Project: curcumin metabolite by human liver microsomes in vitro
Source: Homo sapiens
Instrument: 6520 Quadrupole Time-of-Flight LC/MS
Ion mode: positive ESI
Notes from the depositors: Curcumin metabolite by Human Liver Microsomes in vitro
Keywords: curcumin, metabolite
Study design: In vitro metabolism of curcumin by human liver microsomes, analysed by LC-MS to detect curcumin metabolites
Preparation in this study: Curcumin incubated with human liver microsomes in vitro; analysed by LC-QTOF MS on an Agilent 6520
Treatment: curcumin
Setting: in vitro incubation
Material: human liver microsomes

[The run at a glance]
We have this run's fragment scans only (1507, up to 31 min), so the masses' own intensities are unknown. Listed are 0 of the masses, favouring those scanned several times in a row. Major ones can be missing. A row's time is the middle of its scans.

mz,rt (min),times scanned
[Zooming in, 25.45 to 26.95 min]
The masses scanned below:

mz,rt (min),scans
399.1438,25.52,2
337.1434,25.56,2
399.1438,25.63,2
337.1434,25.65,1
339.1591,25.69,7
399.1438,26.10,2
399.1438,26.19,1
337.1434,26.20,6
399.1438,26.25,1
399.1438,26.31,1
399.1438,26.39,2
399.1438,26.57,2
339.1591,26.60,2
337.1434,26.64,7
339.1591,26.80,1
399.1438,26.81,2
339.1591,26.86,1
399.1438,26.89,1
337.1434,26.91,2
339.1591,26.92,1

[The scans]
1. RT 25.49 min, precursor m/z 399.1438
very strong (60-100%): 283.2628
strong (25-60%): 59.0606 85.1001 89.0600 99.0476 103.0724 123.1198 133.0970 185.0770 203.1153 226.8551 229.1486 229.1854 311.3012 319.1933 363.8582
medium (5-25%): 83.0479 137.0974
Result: Fragments with one fitting formula: 89.0600 C4H9O2+, 85.1001 C6H13+, 59.0606 C2H7N2+. Formula: undetermined. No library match.

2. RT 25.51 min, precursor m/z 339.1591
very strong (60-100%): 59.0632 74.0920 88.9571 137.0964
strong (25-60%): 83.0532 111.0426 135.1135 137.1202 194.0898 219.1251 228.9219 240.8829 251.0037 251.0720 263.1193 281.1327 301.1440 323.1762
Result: Fragments with one fitting formula: 137.0964 C9H13O+. Formula: undetermined. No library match.

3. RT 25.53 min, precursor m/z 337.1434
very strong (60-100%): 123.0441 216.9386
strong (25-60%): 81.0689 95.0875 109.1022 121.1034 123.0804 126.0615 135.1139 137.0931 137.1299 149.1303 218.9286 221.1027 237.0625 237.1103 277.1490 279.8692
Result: Best ion formula, uncertain: C21H21O4+. Some main peaks are unassigned, so the spectrum may be mixed.

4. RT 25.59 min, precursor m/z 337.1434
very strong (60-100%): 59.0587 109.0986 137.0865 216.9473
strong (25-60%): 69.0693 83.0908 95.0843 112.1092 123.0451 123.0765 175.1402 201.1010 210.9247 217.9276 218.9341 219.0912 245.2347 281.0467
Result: Fragments with one fitting formula: 69.0693 C5H9+. Formula: undetermined. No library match.

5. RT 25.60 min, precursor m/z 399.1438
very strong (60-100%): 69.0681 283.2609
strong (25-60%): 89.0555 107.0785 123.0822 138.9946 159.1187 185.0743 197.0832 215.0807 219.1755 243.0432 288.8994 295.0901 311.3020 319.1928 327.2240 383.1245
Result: Formula: undetermined. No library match.

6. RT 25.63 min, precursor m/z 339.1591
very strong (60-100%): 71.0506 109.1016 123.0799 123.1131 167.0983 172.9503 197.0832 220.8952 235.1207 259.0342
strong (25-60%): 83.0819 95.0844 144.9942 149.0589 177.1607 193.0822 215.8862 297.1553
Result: Best ion formula, uncertain: C21H23O4+. Some main peaks are unassigned, so the spectrum may be mixed.

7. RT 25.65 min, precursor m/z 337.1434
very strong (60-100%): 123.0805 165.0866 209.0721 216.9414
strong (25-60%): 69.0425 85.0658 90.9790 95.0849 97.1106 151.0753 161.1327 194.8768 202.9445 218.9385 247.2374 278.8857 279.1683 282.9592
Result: Fragments with one fitting formula: 95.0849 C7H11+. Formula: undetermined. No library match.

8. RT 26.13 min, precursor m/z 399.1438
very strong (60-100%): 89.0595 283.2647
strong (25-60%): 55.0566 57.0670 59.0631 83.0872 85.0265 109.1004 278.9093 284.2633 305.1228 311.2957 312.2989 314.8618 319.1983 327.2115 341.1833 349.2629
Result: Fragments with one fitting formula: 109.1004 C8H13+, 89.0595 C4H9O2+. Formula: undetermined. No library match.

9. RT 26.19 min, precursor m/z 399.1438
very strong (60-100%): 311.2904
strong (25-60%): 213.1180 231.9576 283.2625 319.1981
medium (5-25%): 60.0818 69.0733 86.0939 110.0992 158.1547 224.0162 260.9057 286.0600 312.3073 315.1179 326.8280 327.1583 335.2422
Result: Formula: undetermined. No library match.

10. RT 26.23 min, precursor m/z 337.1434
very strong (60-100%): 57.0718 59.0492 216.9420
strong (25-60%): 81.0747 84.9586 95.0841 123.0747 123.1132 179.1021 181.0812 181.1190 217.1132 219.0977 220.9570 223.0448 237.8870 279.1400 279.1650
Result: Fragments with one fitting formula: 59.0492 C3H7O+. Formula: undetermined. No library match.

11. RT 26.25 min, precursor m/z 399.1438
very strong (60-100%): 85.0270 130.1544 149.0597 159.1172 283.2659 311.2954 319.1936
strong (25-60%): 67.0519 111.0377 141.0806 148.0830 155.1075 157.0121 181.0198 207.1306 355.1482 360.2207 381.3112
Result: Fragments with one fitting formula: 159.1172 C12H15+. Formula: undetermined. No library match.

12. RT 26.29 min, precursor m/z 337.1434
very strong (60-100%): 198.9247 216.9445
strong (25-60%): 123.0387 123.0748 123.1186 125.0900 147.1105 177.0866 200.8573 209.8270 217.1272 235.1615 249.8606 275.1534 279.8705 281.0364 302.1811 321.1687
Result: Formula: undetermined. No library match.

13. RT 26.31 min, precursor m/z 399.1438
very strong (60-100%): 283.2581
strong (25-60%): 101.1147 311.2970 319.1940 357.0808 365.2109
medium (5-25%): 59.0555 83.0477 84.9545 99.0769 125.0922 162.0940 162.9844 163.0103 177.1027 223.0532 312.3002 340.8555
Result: Formula: undetermined. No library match.

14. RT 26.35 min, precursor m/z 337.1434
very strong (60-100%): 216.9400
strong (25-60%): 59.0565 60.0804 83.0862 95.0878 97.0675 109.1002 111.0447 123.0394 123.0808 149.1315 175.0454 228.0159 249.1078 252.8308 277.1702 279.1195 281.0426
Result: Fragments with one fitting formula: 149.1315 C11H17+, 111.0447 C6H7O2+, 109.1002 C8H13+, 83.0862 C6H11+, 60.0804 C3H10N+. Formula: undetermined. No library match.

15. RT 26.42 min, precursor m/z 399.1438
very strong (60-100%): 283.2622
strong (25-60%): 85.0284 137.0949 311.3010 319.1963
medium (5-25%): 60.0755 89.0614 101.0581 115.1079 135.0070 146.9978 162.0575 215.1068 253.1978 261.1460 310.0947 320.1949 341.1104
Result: Best ion formula, uncertain: C22H23O7+. Some main peaks are unassigned, so the spectrum may be mixed.

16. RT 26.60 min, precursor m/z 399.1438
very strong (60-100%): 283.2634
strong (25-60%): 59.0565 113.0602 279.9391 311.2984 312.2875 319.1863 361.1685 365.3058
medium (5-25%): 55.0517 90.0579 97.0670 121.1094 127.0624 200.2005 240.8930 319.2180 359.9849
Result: Neutral losses: SO3 to 319.1863. Fragments with one fitting formula: 113.0602 C6H9O2+. Formula: undetermined. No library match.

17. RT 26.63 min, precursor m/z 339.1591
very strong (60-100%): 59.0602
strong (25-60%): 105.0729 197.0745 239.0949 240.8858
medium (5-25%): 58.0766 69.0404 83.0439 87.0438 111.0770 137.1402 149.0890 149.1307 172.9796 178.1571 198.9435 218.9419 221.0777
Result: Best ion formula, uncertain: C21H23O4+. A better scan would help confirm this. Some main peaks are unassigned, so the spectrum may be mixed.

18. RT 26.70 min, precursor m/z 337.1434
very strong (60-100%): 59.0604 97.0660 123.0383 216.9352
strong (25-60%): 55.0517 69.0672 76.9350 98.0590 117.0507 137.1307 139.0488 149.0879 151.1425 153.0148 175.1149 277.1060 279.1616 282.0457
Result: Fragments with one fitting formula: 59.0604 C2H7N2+. Formula: undetermined. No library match.

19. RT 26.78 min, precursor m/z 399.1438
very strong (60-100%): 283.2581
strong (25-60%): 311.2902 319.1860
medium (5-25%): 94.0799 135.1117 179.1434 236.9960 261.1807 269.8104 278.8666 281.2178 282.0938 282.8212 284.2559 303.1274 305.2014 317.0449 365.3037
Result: Neutral losses: SO3 to 319.1860. Fragments with one fitting formula: 135.1117 C5H15N2O2+. Formula: undetermined. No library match.

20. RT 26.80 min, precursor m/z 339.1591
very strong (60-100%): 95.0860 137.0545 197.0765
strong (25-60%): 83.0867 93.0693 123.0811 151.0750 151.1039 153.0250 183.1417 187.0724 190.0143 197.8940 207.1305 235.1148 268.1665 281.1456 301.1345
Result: Best ion formula, uncertain: C21H23O4+. Some main peaks are unassigned, so the spectrum may be mixed.

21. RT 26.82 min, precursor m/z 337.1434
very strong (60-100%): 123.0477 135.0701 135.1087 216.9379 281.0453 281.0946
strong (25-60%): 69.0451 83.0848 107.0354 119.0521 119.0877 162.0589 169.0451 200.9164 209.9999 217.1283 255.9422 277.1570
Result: Fragments with one fitting formula: 83.0848 C6H11+, 69.0451 C3H5N2+. Formula: undetermined. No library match.

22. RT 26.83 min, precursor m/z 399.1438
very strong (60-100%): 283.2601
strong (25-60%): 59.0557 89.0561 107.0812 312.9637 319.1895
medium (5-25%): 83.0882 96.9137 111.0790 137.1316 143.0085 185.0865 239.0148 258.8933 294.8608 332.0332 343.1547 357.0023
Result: Fragments with one fitting formula: 137.1316 C10H17+, 107.0812 C3H11N2O2+. Formula: undetermined. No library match.

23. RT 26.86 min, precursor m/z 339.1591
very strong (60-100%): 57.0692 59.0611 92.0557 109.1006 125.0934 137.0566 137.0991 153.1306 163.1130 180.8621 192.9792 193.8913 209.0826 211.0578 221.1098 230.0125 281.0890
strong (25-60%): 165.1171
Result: Best ion formula, uncertain: C21H23O4+. A better scan would help confirm this. Some main peaks are unassigned, so the spectrum may be mixed.

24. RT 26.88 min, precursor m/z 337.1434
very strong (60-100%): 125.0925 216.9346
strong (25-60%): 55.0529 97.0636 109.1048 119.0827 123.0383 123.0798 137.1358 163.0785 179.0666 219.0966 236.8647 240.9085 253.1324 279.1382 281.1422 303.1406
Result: Formula: undetermined. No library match.

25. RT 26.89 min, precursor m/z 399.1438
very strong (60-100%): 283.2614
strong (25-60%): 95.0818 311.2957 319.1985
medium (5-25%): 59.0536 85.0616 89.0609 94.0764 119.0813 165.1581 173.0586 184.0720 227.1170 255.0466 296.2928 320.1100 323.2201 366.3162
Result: Formula: undetermined. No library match.

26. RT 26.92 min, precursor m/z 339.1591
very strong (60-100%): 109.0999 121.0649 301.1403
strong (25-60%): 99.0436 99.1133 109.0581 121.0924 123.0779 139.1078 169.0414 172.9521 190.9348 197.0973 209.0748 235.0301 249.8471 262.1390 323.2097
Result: Best ion formula, uncertain: C21H23O4+. A better scan would help confirm this. Some main peaks are unassigned, so the spectrum may be mixed.

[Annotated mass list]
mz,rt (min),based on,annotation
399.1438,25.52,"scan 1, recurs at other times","unassigned (perhaps background, or a peak's tail)"
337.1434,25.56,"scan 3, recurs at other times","tentatively C21H21O4+ (the spectrum may be mixed) (perhaps background, or a peak's tail)"
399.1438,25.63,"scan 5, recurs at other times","unassigned (perhaps background, or a peak's tail)"
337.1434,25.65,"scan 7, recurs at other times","unassigned (perhaps background, or a peak's tail)"
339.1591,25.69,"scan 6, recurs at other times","tentatively C21H23O4+ (the spectrum may be mixed) (perhaps background, or a peak's tail)"
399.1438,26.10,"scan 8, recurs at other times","unassigned (perhaps background, or a peak's tail)"
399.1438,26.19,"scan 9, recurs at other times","unassigned (perhaps background, or a peak's tail)"
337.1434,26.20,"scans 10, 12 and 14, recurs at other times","unassigned (perhaps background, or a peak's tail)"
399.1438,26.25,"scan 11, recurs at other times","unassigned (perhaps background, or a peak's tail)"
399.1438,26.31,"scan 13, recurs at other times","unassigned (perhaps background, or a peak's tail)"
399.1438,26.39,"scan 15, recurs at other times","tentatively C22H23O7+ (the spectrum may be mixed) (perhaps background, or a peak's tail)"
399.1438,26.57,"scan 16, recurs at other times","unassigned (perhaps background, or a peak's tail)"
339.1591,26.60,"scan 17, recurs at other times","tentatively C21H23O4+ (the spectrum may be mixed) (perhaps background, or a peak's tail)"
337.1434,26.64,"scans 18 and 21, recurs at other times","unassigned (perhaps background, or a peak's tail)"
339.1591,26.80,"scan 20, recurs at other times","tentatively C21H23O4+ (the spectrum may be mixed) (perhaps background, or a peak's tail)"
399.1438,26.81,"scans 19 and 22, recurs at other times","unassigned (perhaps background, or a peak's tail)"
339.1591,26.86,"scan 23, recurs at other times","tentatively C21H23O4+ (the spectrum may be mixed) (perhaps background, or a peak's tail)"
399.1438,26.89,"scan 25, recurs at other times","unassigned (perhaps background, or a peak's tail)"
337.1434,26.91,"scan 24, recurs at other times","unassigned (perhaps background, or a peak's tail)"
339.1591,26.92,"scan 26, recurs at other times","tentatively C21H23O4+ (the spectrum may be mixed) (perhaps background, or a peak's tail)"